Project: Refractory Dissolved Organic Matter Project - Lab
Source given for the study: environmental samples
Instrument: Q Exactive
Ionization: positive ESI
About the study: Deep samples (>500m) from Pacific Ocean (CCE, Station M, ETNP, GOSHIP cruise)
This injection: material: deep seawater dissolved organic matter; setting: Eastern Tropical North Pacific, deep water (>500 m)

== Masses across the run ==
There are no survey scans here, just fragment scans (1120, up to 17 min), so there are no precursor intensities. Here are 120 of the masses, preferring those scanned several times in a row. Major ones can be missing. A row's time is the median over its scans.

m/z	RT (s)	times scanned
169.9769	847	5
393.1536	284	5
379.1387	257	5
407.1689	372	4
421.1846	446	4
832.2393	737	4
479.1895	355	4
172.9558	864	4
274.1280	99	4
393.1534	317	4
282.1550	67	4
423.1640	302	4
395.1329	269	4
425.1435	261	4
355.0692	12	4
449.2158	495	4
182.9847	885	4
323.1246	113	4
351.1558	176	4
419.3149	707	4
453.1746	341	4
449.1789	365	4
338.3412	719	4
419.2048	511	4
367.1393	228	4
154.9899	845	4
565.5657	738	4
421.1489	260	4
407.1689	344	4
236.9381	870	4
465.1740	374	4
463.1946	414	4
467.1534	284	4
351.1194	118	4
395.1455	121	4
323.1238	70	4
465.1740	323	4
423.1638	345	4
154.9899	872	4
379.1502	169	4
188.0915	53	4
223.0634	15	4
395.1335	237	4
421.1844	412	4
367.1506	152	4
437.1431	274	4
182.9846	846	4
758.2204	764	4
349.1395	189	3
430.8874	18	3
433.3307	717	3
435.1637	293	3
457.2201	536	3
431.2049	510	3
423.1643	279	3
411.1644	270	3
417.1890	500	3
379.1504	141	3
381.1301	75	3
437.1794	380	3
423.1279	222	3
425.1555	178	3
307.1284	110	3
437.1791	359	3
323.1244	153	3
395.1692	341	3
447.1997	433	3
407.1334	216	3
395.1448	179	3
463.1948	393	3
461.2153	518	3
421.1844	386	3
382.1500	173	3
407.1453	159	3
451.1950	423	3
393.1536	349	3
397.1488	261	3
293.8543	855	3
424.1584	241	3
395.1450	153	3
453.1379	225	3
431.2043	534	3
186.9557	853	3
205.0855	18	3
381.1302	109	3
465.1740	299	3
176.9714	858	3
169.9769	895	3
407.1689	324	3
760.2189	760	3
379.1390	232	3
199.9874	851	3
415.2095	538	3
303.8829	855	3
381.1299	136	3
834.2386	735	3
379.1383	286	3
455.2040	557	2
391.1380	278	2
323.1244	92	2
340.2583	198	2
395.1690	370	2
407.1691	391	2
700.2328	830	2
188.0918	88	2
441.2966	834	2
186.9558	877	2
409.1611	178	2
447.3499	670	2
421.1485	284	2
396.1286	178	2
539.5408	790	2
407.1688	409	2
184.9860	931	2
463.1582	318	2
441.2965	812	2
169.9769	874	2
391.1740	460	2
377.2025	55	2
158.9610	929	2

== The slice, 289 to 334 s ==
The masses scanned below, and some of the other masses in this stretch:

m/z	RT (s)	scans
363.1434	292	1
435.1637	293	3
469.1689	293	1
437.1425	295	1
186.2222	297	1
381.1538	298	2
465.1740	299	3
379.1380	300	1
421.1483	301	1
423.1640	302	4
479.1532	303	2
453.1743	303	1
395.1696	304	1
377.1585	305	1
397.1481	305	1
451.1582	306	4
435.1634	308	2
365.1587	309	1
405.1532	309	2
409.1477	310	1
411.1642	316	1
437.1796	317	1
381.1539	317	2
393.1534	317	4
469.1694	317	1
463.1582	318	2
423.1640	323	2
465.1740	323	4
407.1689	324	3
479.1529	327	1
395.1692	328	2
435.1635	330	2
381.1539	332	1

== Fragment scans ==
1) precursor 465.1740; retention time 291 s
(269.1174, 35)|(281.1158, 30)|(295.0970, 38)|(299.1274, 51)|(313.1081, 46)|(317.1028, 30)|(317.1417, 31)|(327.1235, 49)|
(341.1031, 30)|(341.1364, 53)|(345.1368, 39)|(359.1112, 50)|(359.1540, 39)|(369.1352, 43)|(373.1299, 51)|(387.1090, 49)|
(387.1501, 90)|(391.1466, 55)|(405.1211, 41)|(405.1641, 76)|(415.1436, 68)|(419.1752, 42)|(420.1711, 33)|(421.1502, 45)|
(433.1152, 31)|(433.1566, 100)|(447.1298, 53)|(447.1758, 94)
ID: Ion formula C23H29O10+; adduct and structure open. A better scan would help confirm this.

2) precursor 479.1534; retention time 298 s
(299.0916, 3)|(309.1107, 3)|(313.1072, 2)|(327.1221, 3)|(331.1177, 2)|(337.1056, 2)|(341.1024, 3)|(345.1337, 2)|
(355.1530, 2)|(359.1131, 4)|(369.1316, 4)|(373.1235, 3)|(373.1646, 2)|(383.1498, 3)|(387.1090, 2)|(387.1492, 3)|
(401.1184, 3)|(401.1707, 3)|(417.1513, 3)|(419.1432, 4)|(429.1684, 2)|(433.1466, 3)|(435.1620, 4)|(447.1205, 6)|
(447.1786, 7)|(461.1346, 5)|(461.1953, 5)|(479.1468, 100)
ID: Precursor loses CO2 to 435.1620, CH2O2 to 433.1466.

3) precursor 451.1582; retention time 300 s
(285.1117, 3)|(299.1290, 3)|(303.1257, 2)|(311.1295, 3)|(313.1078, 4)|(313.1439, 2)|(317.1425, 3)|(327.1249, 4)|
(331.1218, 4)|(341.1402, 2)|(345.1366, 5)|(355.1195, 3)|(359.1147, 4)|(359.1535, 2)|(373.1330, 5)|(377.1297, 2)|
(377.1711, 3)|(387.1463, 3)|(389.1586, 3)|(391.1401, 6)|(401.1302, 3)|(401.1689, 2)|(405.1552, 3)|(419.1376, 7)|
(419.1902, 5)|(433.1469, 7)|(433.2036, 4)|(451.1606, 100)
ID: Ion formula C22H27O10+; adduct and structure open. A better scan would help confirm this.

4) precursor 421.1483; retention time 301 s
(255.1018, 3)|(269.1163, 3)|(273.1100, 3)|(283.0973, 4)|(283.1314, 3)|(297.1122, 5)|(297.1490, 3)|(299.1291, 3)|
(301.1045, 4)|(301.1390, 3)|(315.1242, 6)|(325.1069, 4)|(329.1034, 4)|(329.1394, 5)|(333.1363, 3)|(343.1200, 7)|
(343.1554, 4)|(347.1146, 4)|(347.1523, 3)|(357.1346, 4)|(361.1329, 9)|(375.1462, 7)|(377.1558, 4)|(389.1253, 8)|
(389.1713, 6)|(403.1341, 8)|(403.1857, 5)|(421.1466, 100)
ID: Ion formula C21H25O9+; adduct and structure open. A better scan would help confirm this.

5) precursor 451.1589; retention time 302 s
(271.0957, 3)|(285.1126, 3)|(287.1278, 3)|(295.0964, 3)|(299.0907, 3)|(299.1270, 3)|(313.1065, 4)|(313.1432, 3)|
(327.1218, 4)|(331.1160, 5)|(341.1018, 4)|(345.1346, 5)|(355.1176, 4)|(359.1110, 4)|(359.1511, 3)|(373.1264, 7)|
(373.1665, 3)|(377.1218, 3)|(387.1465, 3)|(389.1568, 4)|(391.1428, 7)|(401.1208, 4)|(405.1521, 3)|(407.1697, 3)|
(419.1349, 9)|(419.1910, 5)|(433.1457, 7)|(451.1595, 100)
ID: C22H27O10+; most likely C22H26O10 as [M+H]+. No structure assigned. Estimated probability 0.88.
Structure candidates for C22H26O10 [M+H]+, most likely first:
- 0.15 CC(=O)OC1C(C(C)(C)C)C23C(OC(=O)C2O)OC24C(=O)OC1C23CC1OC(=O)C(C)C14
- 0.07 CC(=O)OC1C(=O)OC2OC34C(=O)OC5CC(C(C)(C)C)C21C53CC1OC(=O)C(C)C14O
- 0.04 CC(=O)OC1C2OC(=O)C(C)C2C23OC4OC(=O)C(O)C45C(C(C)(C)C)CC(OC2=O)C135
- 0.03 COC(=O)C(C)C1OC(=O)C=C2C1C(O)C1OC(=O)C3(C)C(OC(C)=O)C4OC4C2(C)C13 (in silico)
- 0.71 not listed
Annotated peaks:
- m/z 271.0957 C16H15O4+ (loss of C6H12O6)
- m/z 299.0907 C17H15O5+ (loss of C5H12O5)
- m/z 299.1270 C18H19O4+ (loss of C4H8O6)
- m/z 313.1065 C18H17O5+ (loss of C4H10O5)
- m/z 313.1432 C19H21O4+ (loss of C3H6O6)
- m/z 327.1218 C19H19O5+ (loss of C3H8O5)
- m/z 331.1160 C18H19O6+ (loss of C4H8O4)
- m/z 341.1018 C19H17O6+
- m/z 355.1176 C20H19O6+
- m/z 359.1110 C19H19O7+ (loss of C3H8O3)
- m/z 373.1264 C20H21O7+ (loss of C2H6O3)
- m/z 377.1218 C19H21O8+ (loss of C3H6O2)
- m/z 389.1568 C21H25O7+ (loss of CH2O3)
- m/z 401.1208 C21H21O8+
- m/z 405.1521 C21H25O8+ (loss of CH2O2)
- m/z 407.1697 C21H27O8+ (loss of CO2)
- m/z 433.1457 C22H25O9+ (loss of H2O)
- m/z 451.1595 C22H27O10+ (precursor)

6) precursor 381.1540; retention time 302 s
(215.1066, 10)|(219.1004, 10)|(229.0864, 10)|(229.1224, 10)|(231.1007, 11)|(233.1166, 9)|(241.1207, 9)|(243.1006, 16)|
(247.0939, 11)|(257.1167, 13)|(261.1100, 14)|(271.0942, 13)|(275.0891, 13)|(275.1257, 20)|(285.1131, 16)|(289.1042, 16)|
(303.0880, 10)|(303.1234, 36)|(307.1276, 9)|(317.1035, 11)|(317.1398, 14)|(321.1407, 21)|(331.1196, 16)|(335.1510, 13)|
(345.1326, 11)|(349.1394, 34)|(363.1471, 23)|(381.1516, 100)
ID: C19H25O8+; most likely C19H24O8 as [M+H]+. No structure assigned.

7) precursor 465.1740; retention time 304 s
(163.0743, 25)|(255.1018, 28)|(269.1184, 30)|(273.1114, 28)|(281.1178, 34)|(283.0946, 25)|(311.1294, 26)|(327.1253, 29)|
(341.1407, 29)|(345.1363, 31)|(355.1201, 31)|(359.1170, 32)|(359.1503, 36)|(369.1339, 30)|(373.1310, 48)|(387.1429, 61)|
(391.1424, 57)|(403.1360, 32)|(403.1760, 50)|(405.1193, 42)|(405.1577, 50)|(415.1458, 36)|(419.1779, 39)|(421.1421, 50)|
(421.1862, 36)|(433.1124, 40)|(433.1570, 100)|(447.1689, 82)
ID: Ion formula C23H29O10+; adduct and structure open. A better scan would help confirm this.

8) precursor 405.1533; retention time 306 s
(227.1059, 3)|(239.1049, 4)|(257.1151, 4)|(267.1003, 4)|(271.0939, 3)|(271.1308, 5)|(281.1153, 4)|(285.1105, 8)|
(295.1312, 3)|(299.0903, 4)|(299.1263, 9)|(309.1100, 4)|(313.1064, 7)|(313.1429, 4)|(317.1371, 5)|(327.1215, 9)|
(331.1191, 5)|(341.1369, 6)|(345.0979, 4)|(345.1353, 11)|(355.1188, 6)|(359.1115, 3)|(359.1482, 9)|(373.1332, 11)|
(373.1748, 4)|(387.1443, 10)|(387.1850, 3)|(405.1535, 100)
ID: Best ion formula, uncertain: C21H25O8+. Estimated probability 0.60.
Annotated peaks:
- m/z 227.1059 C15H15O2+ (loss of C6H10O6)
- m/z 239.1049 C16H15O2+ (loss of C5H10O6)
- m/z 257.1151 C16H17O3+ (loss of C5H8O5)
- m/z 267.1003 C17H15O3+ (loss of C4H10O5)
- m/z 271.1308 C17H19O3+ (loss of C4H6O5)
- m/z 281.1153 C18H17O3+ (loss of C3H8O5)
- m/z 285.1105 C17H17O4+ (loss of C4H8O4)
- m/z 295.1312 C19H19O3+ (loss of C2H6O5)
- m/z 299.0903 C17H15O5+ (loss of C4H10O3)
- m/z 299.1263 C18H19O4+ (loss of C3H6O4)
- m/z 309.1100 C19H17O4+
- m/z 313.1064 C18H17O5+ (loss of C3H8O3)
- m/z 313.1429 C19H21O4+ (loss of C2H4O4)
- m/z 317.1371 C18H21O5+ (loss of C3H4O3)
- m/z 327.1215 C19H19O5+ (loss of C2H6O3)
- m/z 341.1369 C20H21O5+ (loss of CH2O2 + H2O)
- m/z 359.1115 C19H19O7+ (loss of C2H6O)
- m/z 359.1482 C20H23O6+ (loss of CH2O2)
- m/z 405.1535 C21H25O8+ (precursor)

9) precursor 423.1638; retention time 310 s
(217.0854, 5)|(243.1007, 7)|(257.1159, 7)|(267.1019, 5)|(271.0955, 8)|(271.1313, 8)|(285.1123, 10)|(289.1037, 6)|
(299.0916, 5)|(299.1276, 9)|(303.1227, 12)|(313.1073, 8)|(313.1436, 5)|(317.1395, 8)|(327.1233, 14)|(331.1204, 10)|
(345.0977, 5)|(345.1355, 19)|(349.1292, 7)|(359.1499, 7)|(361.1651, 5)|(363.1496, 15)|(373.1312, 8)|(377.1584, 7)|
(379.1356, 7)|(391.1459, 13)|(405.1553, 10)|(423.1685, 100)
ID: Precursor loses CH2O2 to 377.1584, C6H12O6 to 243.1007.

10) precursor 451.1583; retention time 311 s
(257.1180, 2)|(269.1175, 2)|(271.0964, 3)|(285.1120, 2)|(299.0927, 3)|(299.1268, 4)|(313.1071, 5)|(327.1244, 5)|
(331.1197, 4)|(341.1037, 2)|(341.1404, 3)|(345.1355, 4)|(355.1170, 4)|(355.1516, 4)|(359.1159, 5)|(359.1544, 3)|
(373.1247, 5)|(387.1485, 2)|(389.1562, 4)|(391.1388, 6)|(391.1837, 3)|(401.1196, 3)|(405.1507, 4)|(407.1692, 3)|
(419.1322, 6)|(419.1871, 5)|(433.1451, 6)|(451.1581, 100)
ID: Best ion formula, uncertain: C22H27O10+.

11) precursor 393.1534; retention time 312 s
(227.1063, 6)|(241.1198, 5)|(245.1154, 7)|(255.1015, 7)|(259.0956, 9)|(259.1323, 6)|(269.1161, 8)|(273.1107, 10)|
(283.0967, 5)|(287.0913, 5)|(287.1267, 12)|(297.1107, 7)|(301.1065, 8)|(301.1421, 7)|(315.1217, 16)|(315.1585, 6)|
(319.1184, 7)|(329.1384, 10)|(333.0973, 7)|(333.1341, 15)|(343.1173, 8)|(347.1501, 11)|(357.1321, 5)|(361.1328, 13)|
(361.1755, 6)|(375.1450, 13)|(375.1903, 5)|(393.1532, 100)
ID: C20H25O8+; most likely C20H24O8 as [M+H]+. No structure assigned. Estimated probability 0.83.
Annotated peaks:
- m/z 227.1063 C15H15O2+ (loss of C5H10O6)
- m/z 245.1154 C15H17O3+ (loss of C5H8O5)
- m/z 255.1015 C16H15O3+ (loss of C4H10O5)
- m/z 259.0956 C15H15O4+ (loss of C5H10O4)
- m/z 259.1323 C16H19O3+ (loss of C4H6O5)
- m/z 269.1161 C17H17O3+ (loss of C3H8O5)
- m/z 273.1107 C16H17O4+ (loss of C4H8O4)
- m/z 287.0913 C16H15O5+ (loss of C4H10O3)
- m/z 287.1267 C17H19O4+ (loss of C3H6O4)
- m/z 297.1107 C18H17O4+
- m/z 301.1065 C17H17O5+ (loss of C3H8O3)
- m/z 301.1421 C18H21O4+ (loss of C2H4O4)
- m/z 315.1217 C18H19O5+ (loss of C2H6O3)
- m/z 315.1585 C19H23O4+ (loss of CH2O4)
- m/z 329.1384 C19H21O5+ (loss of CH2O2 + H2O)
- m/z 343.1173 C19H19O6+
- m/z 357.1321 C20H21O6+ (loss of 2 H2O)
- m/z 393.1532 C20H25O8+ (precursor)

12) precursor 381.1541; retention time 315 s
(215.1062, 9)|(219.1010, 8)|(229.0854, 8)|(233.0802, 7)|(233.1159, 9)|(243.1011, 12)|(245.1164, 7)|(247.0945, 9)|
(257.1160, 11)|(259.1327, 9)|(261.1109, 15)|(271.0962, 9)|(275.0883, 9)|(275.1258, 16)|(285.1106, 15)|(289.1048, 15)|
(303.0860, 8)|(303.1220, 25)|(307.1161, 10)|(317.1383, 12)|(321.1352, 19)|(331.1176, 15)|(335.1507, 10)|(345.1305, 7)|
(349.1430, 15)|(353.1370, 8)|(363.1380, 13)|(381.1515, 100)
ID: C19H25O8+; most likely C19H24O8 as [M+H]+. No structure assigned. Estimated probability 0.91.
Annotated peaks:
- m/z 215.1062 C14H15O2+ (loss of C5H10O6)
- m/z 219.1010 C13H15O3+ (loss of C6H10O5)
- m/z 229.0854 C14H13O3+ (loss of C5H12O5)
- m/z 233.0802 C13H13O4+ (loss of C6H12O4)
- m/z 233.1159 C14H17O3+ (loss of C5H8O5)
- m/z 243.1011 C15H15O3+ (loss of C4H10O5)
- m/z 245.1164 C15H17O3+ (loss of C4H8O5)
- m/z 247.0945 C14H15O4+ (loss of C5H10O4)
- m/z 257.1160 C16H17O3+ (loss of C3H8O5)
- m/z 259.1327 C16H19O3+ (loss of C3H6O5)
- m/z 261.1109 C15H17O4+ (loss of C4H8O4)
- m/z 271.0962 C16H15O4+
- m/z 275.1258 C16H19O4+ (loss of C3H6O4)
- m/z 285.1106 C17H17O4+
- m/z 289.1048 C16H17O5+ (loss of C3H8O3)
- m/z 303.0860 C16H15O6+
- m/z 303.1220 C17H19O5+ (loss of C2H6O3)
- m/z 307.1161 C16H19O6+ (loss of C3H6O2)
- m/z 317.1383 C18H21O5+ (loss of CH2O2 + H2O)
- m/z 331.1176 C18H19O6+
- m/z 345.1305 C19H21O6+ (loss of 2 H2O)
- m/z 381.1515 C19H25O8+ (precursor)

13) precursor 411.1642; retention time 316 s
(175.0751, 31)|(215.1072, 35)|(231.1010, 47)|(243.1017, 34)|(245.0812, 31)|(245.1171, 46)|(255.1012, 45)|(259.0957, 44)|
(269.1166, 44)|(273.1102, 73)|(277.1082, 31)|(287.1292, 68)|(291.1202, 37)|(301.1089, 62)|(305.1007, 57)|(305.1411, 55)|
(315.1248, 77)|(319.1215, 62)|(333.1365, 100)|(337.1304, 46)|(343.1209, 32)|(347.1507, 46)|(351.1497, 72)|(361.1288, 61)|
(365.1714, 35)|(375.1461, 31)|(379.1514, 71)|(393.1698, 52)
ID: Ion formula C20H27O9+; adduct and structure open. A better scan would help confirm this.

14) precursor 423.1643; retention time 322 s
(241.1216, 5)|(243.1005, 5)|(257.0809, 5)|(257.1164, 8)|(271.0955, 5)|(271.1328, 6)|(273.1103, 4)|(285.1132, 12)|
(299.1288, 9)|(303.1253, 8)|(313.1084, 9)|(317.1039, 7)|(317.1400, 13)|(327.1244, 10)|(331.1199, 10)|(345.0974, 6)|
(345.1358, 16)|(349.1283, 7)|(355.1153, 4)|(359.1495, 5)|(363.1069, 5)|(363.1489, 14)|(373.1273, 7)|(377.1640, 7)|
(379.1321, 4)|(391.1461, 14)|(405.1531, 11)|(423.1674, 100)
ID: Precursor loses H2O to 405.1531, C6H12O6 to 243.1005.

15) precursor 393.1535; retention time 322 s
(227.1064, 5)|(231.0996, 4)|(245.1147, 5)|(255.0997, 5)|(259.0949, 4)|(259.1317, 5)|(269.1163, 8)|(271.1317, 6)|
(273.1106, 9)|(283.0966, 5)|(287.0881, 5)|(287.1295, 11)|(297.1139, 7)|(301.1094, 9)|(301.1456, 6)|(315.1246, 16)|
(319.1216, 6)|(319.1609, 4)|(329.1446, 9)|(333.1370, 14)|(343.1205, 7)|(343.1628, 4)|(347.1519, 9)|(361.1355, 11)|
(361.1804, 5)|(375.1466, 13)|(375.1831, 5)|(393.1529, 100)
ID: Ion formula C20H25O8+; adduct and structure open. A better scan would help confirm this.

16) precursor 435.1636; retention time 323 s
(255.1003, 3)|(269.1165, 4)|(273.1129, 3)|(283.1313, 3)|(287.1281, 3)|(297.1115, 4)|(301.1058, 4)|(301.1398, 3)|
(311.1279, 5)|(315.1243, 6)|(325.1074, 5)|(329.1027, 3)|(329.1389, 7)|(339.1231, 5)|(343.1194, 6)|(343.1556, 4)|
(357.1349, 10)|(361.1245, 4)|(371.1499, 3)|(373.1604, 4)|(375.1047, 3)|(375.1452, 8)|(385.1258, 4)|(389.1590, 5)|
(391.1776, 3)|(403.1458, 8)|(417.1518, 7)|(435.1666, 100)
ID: Precursor loses H2O to 417.1518, C6H12O6 to 255.1003.

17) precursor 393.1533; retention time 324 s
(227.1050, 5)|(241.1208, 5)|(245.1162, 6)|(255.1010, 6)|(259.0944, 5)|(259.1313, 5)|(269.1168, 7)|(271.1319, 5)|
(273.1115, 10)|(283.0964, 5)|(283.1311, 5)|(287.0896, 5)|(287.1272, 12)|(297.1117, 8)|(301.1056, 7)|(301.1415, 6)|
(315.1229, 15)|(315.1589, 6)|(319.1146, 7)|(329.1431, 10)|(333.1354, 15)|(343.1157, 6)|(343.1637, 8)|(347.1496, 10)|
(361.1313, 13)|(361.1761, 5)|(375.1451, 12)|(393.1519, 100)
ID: Best ion formula, uncertain: C20H25O8+. Estimated probability 0.58.
Annotated peaks:
- m/z 227.1050 C15H15O2+ (loss of C5H10O6)
- m/z 241.1208 C16H17O2+ (loss of C4H8O6)
- m/z 245.1162 C15H17O3+ (loss of C5H8O5)
- m/z 255.1010 C16H15O3+ (loss of C4H10O5)
- m/z 259.0944 C15H15O4+ (loss of C5H10O4)
- m/z 259.1313 C16H19O3+ (loss of C4H6O5)
- m/z 269.1168 C17H17O3+ (loss of C3H8O5)
- m/z 271.1319 C17H19O3+ (loss of C3H6O5)
- m/z 273.1115 C16H17O4+ (loss of C4H8O4)
- m/z 283.0964 C17H15O4+
- m/z 283.1311 C18H19O3+ (loss of C2H6O5)
- m/z 287.0896 C16H15O5+ (loss of C4H10O3)
- m/z 287.1272 C17H19O4+ (loss of C3H6O4)
- m/z 297.1117 C18H17O4+
- m/z 301.1056 C17H17O5+ (loss of C3H8O3)
- m/z 301.1415 C18H21O4+ (loss of C2H4O4)
- m/z 315.1589 C19H23O4+ (loss of CH2O4)
- m/z 343.1157 C19H19O6+
- m/z 393.1519 C20H25O8+ (precursor)

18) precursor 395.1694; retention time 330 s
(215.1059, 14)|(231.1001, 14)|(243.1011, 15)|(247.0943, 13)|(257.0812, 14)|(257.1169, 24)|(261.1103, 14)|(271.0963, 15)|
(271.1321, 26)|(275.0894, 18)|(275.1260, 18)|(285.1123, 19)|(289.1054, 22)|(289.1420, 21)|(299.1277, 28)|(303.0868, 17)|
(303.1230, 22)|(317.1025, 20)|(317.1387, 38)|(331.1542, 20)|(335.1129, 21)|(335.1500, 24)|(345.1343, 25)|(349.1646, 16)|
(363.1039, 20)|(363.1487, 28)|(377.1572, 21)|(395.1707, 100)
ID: C20H27O8+; most likely C20H26O8 as [M+H]+. No structure assigned. Estimated probability 0.96.
Annotated peaks:
- m/z 215.1059 C14H15O2+ (loss of C6H12O6)
- m/z 231.1001 C14H15O3+ (loss of C6H12O5)
- m/z 243.1011 C15H15O3+ (loss of C5H12O5)
- m/z 257.1169 C16H17O3+ (loss of C4H10O5)
- m/z 261.1103 C15H17O4+ (loss of C5H10O4)
- m/z 271.1321 C17H19O3+ (loss of C3H8O5)
- m/z 275.0894 C15H15O5+ (loss of C5H12O3)
- m/z 275.1260 C16H19O4+ (loss of C4H8O4)
- m/z 289.1054 C16H17O5+ (loss of C4H10O3)
- m/z 289.1420 C17H21O4+ (loss of C3H6O4)
- m/z 299.1277 C18H19O4+
- m/z 349.1646 C19H25O6+ (loss of CH2O2)
- m/z 377.1572 C20H25O7+ (loss of H2O)
- m/z 395.1707 C20H27O8+ (precursor)

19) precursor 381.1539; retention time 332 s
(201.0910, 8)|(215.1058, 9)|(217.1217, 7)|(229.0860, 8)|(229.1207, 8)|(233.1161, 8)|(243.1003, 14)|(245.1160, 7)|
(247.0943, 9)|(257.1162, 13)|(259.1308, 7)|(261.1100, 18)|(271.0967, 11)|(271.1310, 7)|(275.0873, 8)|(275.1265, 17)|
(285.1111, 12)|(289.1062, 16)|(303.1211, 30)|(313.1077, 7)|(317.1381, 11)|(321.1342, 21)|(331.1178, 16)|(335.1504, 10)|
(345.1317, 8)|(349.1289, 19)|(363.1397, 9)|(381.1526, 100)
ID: C19H25O8+; most likely C19H24O8 as [M+H]+. No structure assigned. Estimated probability 0.92.
Annotated peaks:
- m/z 201.0910 C13H13O2+ (loss of C6H12O6)
- m/z 215.1058 C14H15O2+ (loss of C5H10O6)
- m/z 217.1217 C14H17O2+ (loss of C5H8O6)
- m/z 229.1207 C15H17O2+ (loss of C4H8O6)
- m/z 233.1161 C14H17O3+ (loss of C5H8O5)
- m/z 243.1003 C15H15O3+ (loss of C4H10O5)
- m/z 245.1160 C15H17O3+ (loss of C4H8O5)
- m/z 257.1162 C16H17O3+ (loss of C3H8O5)
- m/z 259.1308 C16H19O3+ (loss of C3H6O5)
- m/z 261.1100 C15H17O4+ (loss of C4H8O4)
- m/z 271.1310 C17H19O3+ (loss of C2H6O5)
- m/z 275.1265 C16H19O4+ (loss of C3H6O4)
- m/z 285.1111 C17H17O4+
- m/z 289.1062 C16H17O5+ (loss of C3H8O3)
- m/z 303.1211 C17H19O5+ (loss of C2H6O3)
- m/z 317.1381 C18H21O5+ (loss of CH2O2 + H2O)
- m/z 345.1317 C19H21O6+ (loss of 2 H2O)
- m/z 381.1526 C19H25O8+ (precursor)

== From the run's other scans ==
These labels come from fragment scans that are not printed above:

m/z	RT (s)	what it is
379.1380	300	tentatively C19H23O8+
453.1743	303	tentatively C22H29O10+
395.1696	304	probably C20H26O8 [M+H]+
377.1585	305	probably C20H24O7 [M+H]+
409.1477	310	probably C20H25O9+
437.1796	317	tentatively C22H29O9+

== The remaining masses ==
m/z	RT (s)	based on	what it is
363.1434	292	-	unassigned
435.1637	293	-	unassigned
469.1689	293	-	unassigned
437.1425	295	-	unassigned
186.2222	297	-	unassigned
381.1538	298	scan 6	probably C19H24O8 [M+H]+
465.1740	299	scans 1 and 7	probably C23H29O10+
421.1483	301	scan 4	probably C21H25O9+
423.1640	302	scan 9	unassigned
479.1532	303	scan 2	unassigned
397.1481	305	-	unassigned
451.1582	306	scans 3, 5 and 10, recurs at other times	probably C22H26O10 [M+H]+ (perhaps background, or a peak's tail)
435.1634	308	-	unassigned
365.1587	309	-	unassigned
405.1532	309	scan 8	tentatively C21H25O8+
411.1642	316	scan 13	probably C20H27O9+
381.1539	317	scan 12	probably C19H24O8 [M+H]+
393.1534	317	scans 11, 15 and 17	probably C20H24O8 [M+H]+
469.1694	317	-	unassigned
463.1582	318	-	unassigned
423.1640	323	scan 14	unassigned
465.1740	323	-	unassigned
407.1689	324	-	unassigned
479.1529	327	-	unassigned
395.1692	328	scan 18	probably C20H26O8 [M+H]+
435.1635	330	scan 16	unassigned
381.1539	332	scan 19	probably C19H24O8 [M+H]+